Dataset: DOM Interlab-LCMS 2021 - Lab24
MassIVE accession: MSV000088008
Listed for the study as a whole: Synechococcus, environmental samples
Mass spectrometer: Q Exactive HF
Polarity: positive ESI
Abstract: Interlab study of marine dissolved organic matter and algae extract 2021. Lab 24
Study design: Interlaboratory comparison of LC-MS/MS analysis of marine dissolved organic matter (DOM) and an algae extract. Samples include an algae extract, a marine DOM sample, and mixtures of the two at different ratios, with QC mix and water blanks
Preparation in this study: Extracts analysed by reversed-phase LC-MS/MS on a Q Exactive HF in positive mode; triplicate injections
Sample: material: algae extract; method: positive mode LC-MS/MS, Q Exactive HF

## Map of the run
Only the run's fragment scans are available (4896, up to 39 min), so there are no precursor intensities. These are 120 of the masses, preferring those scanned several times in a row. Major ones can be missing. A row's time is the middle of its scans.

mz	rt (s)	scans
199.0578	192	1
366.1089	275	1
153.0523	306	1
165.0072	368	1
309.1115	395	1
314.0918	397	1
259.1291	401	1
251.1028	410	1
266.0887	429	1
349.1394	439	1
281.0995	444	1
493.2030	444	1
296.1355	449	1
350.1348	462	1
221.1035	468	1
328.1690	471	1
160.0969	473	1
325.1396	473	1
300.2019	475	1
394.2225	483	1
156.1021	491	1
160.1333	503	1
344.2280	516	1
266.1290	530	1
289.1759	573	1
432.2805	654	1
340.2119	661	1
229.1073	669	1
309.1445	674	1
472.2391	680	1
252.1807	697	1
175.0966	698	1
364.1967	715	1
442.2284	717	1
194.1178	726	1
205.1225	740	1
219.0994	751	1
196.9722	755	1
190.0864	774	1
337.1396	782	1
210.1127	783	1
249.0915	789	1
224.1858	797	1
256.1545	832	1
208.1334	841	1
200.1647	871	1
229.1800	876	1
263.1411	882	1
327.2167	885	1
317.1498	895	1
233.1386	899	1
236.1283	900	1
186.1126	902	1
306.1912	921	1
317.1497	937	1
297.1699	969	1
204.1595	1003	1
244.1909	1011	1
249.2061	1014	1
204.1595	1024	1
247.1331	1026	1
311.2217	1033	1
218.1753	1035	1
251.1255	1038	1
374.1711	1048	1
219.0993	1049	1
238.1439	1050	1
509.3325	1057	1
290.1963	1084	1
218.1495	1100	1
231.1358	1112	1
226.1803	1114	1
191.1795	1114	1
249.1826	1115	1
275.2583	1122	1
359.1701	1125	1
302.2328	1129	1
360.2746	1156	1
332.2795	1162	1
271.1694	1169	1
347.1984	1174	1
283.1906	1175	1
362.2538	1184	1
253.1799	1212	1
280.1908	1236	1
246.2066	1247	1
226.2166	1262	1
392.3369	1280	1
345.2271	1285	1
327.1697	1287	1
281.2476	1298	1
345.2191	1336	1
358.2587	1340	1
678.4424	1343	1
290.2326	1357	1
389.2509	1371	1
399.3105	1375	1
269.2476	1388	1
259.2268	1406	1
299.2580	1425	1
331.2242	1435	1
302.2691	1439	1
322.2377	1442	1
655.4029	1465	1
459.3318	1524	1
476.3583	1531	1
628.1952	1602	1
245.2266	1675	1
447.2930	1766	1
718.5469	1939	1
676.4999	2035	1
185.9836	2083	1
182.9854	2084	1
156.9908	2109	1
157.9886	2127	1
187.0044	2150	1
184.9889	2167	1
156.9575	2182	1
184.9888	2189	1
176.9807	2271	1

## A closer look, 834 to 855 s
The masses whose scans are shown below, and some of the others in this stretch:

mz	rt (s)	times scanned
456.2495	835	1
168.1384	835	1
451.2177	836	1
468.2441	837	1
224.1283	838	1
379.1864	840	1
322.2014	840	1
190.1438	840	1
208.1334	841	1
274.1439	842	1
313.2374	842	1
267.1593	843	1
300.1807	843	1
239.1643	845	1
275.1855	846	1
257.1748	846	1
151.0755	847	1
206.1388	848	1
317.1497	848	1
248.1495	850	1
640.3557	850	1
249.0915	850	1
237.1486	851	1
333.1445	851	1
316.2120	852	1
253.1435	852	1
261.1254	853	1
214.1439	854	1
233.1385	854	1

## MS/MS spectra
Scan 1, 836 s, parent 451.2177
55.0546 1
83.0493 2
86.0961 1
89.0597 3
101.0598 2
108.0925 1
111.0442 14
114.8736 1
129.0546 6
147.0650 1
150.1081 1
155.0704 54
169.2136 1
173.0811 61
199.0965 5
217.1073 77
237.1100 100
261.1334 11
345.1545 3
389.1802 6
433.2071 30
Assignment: C20H35O11+; most likely C20H34O11 as [M+H]+. No structure assigned. Class: Carboxylic acids and derivatives.
Fragment ions:
  433.2071 C20H33O10+
  389.1802 C18H29O9+
  261.1334 C12H21O6+
  217.1073 C10H17O5+
  199.0965 C10H15O4+
  173.0811 C8H13O4+
  155.0704 C8H11O3+
  129.0546 C6H9O3+
  111.0442 C6H7O2+
Structure candidates for C20H34O11 [M+H]+, most likely first:
  O=C(CCCCC(=O)OCCOCCOC(=O)CCCCC(=O)OCCO)OCCO (in silico) (13%)
  other (87%)

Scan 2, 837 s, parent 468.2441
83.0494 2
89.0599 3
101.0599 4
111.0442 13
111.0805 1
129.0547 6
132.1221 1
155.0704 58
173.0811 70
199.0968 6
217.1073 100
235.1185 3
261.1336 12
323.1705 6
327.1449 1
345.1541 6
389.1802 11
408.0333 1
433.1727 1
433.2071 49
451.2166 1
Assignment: Comes out with scan 1, and together they fit one molecule, C20H34O11, as [M+H]+ there and [M+NH4]+ here. So this ion is probably C20H38NO11+.
Fragment ions:
  433.2071 C20H33O10+
  389.1802 C18H29O9+
  323.1705 C14H27O8+
  261.1336 C12H21O6+
  217.1073 C10H17O5+
  199.0968 C10H15O4+
  173.0811 C8H13O4+
  155.0704 C8H11O3+
  129.0547 C6H9O3+
  111.0442 C6H7O2+
Structure candidates for C20H34O11 [M+NH4]+, most likely first:
  O=C(O)CCCCC(=O)OCCOCCOCCOCCOC(=O)CCCCC(=O)O (7%)
  O=C(CCCCC(=O)OCCOCCOC(=O)CCCCC(=O)OCCO)OCCO (in silico) (5%)
  other (88%)

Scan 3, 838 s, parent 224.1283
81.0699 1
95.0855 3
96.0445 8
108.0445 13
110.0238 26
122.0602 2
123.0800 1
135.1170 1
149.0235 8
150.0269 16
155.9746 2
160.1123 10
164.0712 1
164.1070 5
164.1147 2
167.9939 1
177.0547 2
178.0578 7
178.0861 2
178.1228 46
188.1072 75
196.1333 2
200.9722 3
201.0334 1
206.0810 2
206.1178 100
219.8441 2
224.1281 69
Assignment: The ion is C12H18NO3+.
Fragment ions:
  224.1281 C12H18NO3+ precursor
  206.1178 C12H16NO2+
  188.1072 C12H14NO+
  178.1228 C11H16NO+
  164.1070 C10H14NO+
  160.1123 C11H14N+
  110.0238 C5H4NO2+
  108.0445 C6H6NO+
  96.0445 C5H6NO+

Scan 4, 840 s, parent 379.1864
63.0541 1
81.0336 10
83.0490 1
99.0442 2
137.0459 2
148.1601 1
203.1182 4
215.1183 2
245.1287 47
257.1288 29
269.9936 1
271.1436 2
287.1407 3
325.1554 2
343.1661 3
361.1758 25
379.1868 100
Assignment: C19H27N2O6+; most likely C19H26N2O6 as [M+H]+. No structure assigned.
Fragment ions:
  379.1868 C19H27N2O6+ precursor
  361.1758 C19H25N2O5+
  343.1661 C19H23N2O4+
  325.1554 C19H21N2O3+
  257.1288 C15H17N2O2+
  245.1287 C14H17N2O2+
  215.1183 C13H15N2O+
  203.1182 C12H15N2O+
  99.0442 C5H7O2+
  81.0336 C5H5O+
Structure candidates for C19H26N2O6 [M+H]+, most likely first:
  Cc1cc2c3c(c1C)C(C)CCn3c(=O)c(=O)n2CC(O)C(O)C(O)CO (43%)
  CC(O)C(O)C(O)C(O)C1N2CC3(C)CN1CC1(C=C(C=O)C(=O)C=C31)C2 (in silico) (5%)
  other (52%)

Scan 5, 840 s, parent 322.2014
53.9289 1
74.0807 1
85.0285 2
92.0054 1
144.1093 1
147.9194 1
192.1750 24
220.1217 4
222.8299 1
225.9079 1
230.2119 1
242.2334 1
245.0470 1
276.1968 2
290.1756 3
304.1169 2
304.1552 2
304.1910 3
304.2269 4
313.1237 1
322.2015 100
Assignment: Ion formula probably C18H28NO4+.
Fragment ions:
  322.2015 C18H28NO4+ precursor
  304.1910 C18H26NO3+
  290.1756 C17H24NO3+
  276.1968 C17H26NO2+
  192.1750 C13H22N+
  85.0285 C4H5O2+

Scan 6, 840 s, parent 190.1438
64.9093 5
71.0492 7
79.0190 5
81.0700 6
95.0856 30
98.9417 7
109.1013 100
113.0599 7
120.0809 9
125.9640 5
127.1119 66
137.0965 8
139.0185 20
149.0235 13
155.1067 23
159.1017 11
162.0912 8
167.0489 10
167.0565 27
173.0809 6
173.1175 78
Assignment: C9H20NO3+; most likely C9H16O3 as [M+NH4]+. No structure assigned.
Fragment ions:
  173.1175 C9H17O3+
  159.1017 C8H15O3+
  155.1067 C9H15O2+
  137.0965 C9H13O+
  127.1119 C8H15O+
  113.0599 C6H9O2+
  109.1013 C8H13+
  95.0856 C7H11+
  81.0700 C6H9+
  71.0492 C4H7O+

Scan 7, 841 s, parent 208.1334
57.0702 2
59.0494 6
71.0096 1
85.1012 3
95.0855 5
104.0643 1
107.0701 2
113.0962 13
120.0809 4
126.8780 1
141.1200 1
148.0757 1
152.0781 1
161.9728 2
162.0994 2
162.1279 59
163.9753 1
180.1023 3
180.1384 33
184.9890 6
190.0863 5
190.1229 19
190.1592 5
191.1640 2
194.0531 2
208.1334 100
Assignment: The ion is C12H18NO2+. Class: Pyridines and derivatives.
Fragment ions:
  208.1334 C12H18NO2+ precursor
  190.1229 C12H16NO+
  180.1384 C11H18NO+
  180.1023 C10H14NO2+
  162.1279 C11H16N+
  120.0809 C8H10N+
  113.0962 C7H13O+
  95.0855 C7H11+
  85.1012 C6H13+
  59.0494 C3H7O+

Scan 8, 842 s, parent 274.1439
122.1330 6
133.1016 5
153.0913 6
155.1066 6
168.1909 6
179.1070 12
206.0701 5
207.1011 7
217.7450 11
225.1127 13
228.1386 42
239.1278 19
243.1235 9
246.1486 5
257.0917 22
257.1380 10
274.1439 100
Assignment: C16H20NO3+; most likely C16H19NO3 as [M+H]+. No structure assigned.

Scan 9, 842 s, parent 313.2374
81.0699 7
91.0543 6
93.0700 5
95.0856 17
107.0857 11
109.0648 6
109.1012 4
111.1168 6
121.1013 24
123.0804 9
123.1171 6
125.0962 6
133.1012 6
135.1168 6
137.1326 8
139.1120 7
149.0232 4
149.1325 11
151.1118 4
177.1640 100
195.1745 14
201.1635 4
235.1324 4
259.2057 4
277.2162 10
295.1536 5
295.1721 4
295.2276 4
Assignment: The ion is C18H33O4+.
Fragment ions:
  295.2276 C18H31O3+
  277.2162 C18H29O2+
  259.2057 C18H27O+
  195.1745 C13H23O+
  177.1640 C13H21+
  149.1325 C11H17+
  139.1120 C9H15O+
  137.1326 C10H17+
  135.1168 C10H15+
  133.1012 C10H13+
  125.0962 C8H13O+
  123.1171 C9H15+
  123.0804 C8H11O+
  111.1168 C8H15+
  109.0648 C7H9O+
  107.0857 C8H11+
  95.0856 C7H11+
  93.0700 C7H9+
  91.0543 C7H7+
  81.0699 C6H9+

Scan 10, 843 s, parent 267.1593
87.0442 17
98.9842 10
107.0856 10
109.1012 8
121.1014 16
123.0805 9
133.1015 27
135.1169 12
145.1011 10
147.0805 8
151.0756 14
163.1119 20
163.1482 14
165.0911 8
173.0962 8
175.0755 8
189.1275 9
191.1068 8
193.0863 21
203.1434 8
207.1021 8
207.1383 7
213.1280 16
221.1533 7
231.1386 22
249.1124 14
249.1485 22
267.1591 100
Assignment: The ion is C15H23O4+.
Fragment ions:
  267.1591 C15H23O4+ precursor
  249.1485 C15H21O3+
  231.1386 C15H19O2+
  221.1533 C14H21O2+
  213.1280 C15H17O+
  207.1383 C13H19O2+
  207.1021 C12H15O3+
  203.1434 C14H19O+
  193.0863 C11H13O3+
  191.1068 C12H15O2+
  189.1275 C13H17O+
  173.0962 C12H13O+
  165.0911 C10H13O2+
  163.1482 C12H19+
  163.1119 C11H15O+
  151.0756 C9H11O2+
  147.0805 C10H11O+
  145.1011 C11H13+
  135.1169 C10H15+
  133.1015 C10H13+
  123.0805 C8H11O+
  109.1012 C8H13+
  107.0856 C8H11+
  87.0442 C4H7O2+

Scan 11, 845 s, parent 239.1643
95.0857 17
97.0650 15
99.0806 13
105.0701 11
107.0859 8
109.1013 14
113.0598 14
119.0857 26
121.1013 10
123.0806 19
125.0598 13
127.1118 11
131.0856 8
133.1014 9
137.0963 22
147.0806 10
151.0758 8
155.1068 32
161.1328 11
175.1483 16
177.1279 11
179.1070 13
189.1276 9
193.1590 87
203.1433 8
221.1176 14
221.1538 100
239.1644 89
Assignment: The ion is C14H23O3+.
Fragment ions:
  239.1644 C14H23O3+ precursor
  221.1538 C14H21O2+
  203.1433 C14H19O+
  193.1590 C13H21O+
  189.1276 C13H17O+
  179.1070 C11H15O2+
  177.1279 C12H17O+
  175.1483 C13H19+
  161.1328 C12H17+
  155.1068 C9H15O2+
  151.0758 C9H11O2+
  137.0963 C9H13O+
  133.1014 C10H13+
  131.0856 C10H11+
  127.1118 C8H15O+
  125.0598 C7H9O2+
  123.0806 C8H11O+
  119.0857 C9H11+
  113.0598 C6H9O2+
  109.1013 C8H13+
  107.0859 C8H11+
  105.0701 C8H9+
  99.0806 C6H11O+
  97.0650 C6H9O+
  95.0857 C7H11+

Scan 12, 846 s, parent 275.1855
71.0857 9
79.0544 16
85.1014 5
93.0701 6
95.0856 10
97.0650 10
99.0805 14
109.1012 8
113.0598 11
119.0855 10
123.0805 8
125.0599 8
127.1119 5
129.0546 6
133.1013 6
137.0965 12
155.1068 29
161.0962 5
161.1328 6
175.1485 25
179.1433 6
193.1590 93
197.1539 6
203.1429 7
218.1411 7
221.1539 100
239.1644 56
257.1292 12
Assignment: C14H27O5+; most likely C14H26O5 as [M+H]+. No structure assigned.
Fragment ions:
  239.1644 C14H23O3+
  221.1539 C14H21O2+
  203.1429 C14H19O+
  197.1539 C12H21O2+
  193.1590 C13H21O+
  179.1433 C12H19O+
  175.1485 C13H19+
  161.1328 C12H17+
  161.0962 C11H13O+
  155.1068 C9H15O2+
  137.0965 C9H13O+
  133.1013 C10H13+
  129.0546 C6H9O3+
  127.1119 C8H15O+
  125.0599 C7H9O2+
  123.0805 C8H11O+
  119.0855 C9H11+
  113.0598 C6H9O2+
  109.1012 C8H13+
  99.0805 C6H11O+
  97.0650 C6H9O+
  95.0856 C7H11+
  93.0701 C7H9+
  85.1014 C6H13+
  79.0544 C6H7+
  71.0857 C5H11+

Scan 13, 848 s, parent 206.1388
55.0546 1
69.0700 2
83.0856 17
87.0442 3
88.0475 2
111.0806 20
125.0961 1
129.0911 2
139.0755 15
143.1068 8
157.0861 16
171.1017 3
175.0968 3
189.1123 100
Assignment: C9H20NO4+; most likely C9H16O4 as [M+NH4]+. No structure assigned.
Fragment ions:
  189.1123 C9H17O4+
  157.0861 C8H13O3+
  143.1068 C8H15O2+
  139.0755 C8H11O2+
  111.0806 C7H11O+
  83.0856 C6H11+
Structure candidates for C9H16O4 [M+NH4]+, most likely first:
  Suberic acid monomethyl ester, COC(=O)CCCCCCC(=O)O (13%)
  Azelaic acid, O=C(O)CCCCCCCC(=O)O (9%)
  other (78%)

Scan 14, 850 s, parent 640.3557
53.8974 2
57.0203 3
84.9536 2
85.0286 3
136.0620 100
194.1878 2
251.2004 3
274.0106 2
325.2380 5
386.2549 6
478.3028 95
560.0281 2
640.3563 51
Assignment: Ion formula probably C30H50N5O10+.
Fragment ions:
  640.3563 C30H50N5O10+ precursor
  478.3028 C24H40N5O5+
  325.2380 C19H33O4+
  136.0620 C5H6N5+

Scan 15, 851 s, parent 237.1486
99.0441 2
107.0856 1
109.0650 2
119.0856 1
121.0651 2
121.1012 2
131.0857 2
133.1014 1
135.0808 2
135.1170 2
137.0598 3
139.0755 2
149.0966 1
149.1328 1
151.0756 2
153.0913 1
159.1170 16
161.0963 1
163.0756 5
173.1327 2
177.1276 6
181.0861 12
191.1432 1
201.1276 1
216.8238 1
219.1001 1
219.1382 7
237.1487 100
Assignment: The ion is C14H21O3+.
Fragment ions:
  237.1487 C14H21O3+ precursor
  219.1382 C14H19O2+
  201.1276 C14H17O+
  191.1432 C13H19O+
  181.0861 C10H13O3+
  177.1276 C12H17O+
  173.1327 C13H17+
  163.0756 C10H11O2+
  161.0963 C11H13O+
  159.1170 C12H15+
  153.0913 C9H13O2+
  151.0756 C9H11O2+
  149.1328 C11H17+
  149.0966 C10H13O+
  139.0755 C8H11O2+
  137.0598 C8H9O2+
  135.1170 C10H15+
  135.0808 C9H11O+
  133.1014 C10H13+
  131.0857 C10H11+
  121.0651 C8H9O+
  119.0856 C9H11+
  109.0650 C7H9O+
  107.0856 C8H11+
  99.0441 C5H7O2+

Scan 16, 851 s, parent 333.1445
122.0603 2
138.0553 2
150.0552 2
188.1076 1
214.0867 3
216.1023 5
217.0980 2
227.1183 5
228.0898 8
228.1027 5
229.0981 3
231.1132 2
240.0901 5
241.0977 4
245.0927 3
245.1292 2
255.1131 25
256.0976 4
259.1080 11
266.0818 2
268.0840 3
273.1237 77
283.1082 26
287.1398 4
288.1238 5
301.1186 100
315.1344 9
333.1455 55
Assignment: C17H21N2O5+; most likely C17H20N2O5 as [M+H]+. No structure assigned.
Fragment ions:
  333.1455 C17H21N2O5+ precursor
  315.1344 C17H19N2O4+
  301.1186 C16H17N2O4+
  288.1238 C16H18NO4+
  287.1398 C16H19N2O3+
  283.1082 C16H15N2O3+
  273.1237 C15H17N2O3+
  259.1080 C14H15N2O3+
  256.0976 C15H14NO3+
  255.1131 C15H15N2O2+
  241.0977 C14H13N2O2+
  228.1027 C14H14NO2+
  227.1183 C14H15N2O+
  216.1023 C13H14NO2+

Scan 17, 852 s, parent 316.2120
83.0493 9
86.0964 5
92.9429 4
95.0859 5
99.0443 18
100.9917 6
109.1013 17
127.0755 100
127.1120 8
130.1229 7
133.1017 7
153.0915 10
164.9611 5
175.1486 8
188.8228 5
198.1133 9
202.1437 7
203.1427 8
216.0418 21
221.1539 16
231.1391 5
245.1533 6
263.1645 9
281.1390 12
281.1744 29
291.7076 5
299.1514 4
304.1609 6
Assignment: Ion formula probably C16H30NO5+.
Fragment ions:
  281.1744 C16H25O4+
  263.1645 C16H23O3+
  245.1533 C16H21O2+
  231.1391 C15H19O2+
  221.1539 C14H21O2+
  203.1427 C14H19O+
  202.1437 C10H20NO3+
  198.1133 C10H16NO3+
  175.1486 C13H19+
  153.0915 C9H13O2+
  133.1017 C10H13+
  127.1120 C8H15O+
  127.0755 C7H11O2+
  109.1013 C8H13+
  99.0443 C5H7O2+
  95.0859 C7H11+
  83.0493 C5H7O+

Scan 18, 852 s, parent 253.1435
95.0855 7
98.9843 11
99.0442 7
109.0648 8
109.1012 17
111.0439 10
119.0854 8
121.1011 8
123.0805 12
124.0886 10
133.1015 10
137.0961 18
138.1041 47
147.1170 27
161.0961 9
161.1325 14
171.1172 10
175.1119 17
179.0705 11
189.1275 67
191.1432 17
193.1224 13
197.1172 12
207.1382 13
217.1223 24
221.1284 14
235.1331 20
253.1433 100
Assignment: C14H21O4+; most likely C14H20O4 as [M+H]+. No structure assigned.
Fragment ions:
  253.1433 C14H21O4+ precursor
  235.1331 C14H19O3+
  217.1223 C14H17O2+
  207.1382 C13H19O2+
  197.1172 C11H17O3+
  193.1224 C12H17O2+
  191.1432 C13H19O+
  189.1275 C13H17O+
  179.0705 C10H11O3+
  175.1119 C12H15O+
  171.1172 C13H15+
  161.1325 C12H17+
  161.0961 C11H13O+
  147.1170 C11H15+
  137.0961 C9H13O+
  133.1015 C10H13+
  123.0805 C8H11O+
  119.0854 C9H11+
  111.0439 C6H7O2+
  109.1012 C8H13+
  109.0648 C7H9O+
  99.0442 C5H7O2+
  95.0855 C7H11+

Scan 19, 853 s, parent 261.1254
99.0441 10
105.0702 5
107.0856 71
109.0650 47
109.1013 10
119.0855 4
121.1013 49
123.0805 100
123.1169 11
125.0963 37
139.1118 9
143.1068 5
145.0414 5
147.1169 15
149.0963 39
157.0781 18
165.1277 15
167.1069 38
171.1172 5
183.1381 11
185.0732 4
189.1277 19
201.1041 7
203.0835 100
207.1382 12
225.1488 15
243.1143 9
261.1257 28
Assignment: Formula candidates: C12H22O4P+ 0.76; C13H22ClO3+ 0.12. The first would be C12H21O4P as [M+H]+. Under C12H22O4P+: fragment formulas: 243.1143 C12H20O3P+, 203.0835 C9H16O3P+, 165.1277 C11H17O+, 149.0963 C10H13O+, 147.1169 C11H15+, 139.1118 C9H15O+, 125.0963 C8H13O+, 123.1169 C9H15+, 123.0805 C8H11O+, 109.1013 C8H13+, 109.0650 C7H9O+, 107.0856 C8H11+, 105.0702 C8H9+.

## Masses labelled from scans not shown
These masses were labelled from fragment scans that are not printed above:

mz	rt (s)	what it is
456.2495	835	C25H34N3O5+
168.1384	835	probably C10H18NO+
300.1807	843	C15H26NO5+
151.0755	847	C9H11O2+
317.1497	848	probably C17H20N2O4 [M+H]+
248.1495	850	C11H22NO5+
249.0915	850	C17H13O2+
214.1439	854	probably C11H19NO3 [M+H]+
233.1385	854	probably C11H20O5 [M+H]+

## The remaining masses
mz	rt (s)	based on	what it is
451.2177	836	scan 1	probably C20H34O11 [M+H]+
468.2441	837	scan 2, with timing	probably [M+NH4]+ of the molecule that gives 451.2177 (C20H34O11)
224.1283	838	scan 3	C12H18NO3+
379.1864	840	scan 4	probably C19H26N2O6 [M+H]+
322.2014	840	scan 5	tentatively C18H28NO4+
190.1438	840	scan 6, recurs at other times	probably C9H16O3 [M+NH4]+ (perhaps background, or a peak's tail)
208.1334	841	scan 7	C12H18NO2+
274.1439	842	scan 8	probably C16H19NO3 [M+H]+
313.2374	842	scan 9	C18H33O4+
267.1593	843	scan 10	C15H23O4+
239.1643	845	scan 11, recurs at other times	C14H23O3+ (perhaps background, or a peak's tail)
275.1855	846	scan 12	probably C14H26O5 [M+H]+
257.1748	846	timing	probably [M+H-H2O]+ of the molecule that gives 275.1855 (C14H26O5)
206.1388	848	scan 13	probably C9H16O4 [M+NH4]+
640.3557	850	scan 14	tentatively C30H50N5O10+
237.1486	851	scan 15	C14H21O3+
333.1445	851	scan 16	probably C17H20N2O5 [M+H]+
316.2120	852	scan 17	tentatively C16H30NO5+
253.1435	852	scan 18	probably C14H20O4 [M+H]+
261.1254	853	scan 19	unlabelled

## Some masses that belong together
- At 836 s, 2 masses probably come from one molecule, C20H34O11: 451.2177 [M+H]+ and 468.2441 [M+NH4]+.
- At 846 s, 2 masses probably come from one molecule, C14H26O5: 275.1855 [M+H]+ and 257.1748 [M+H-H2O]+.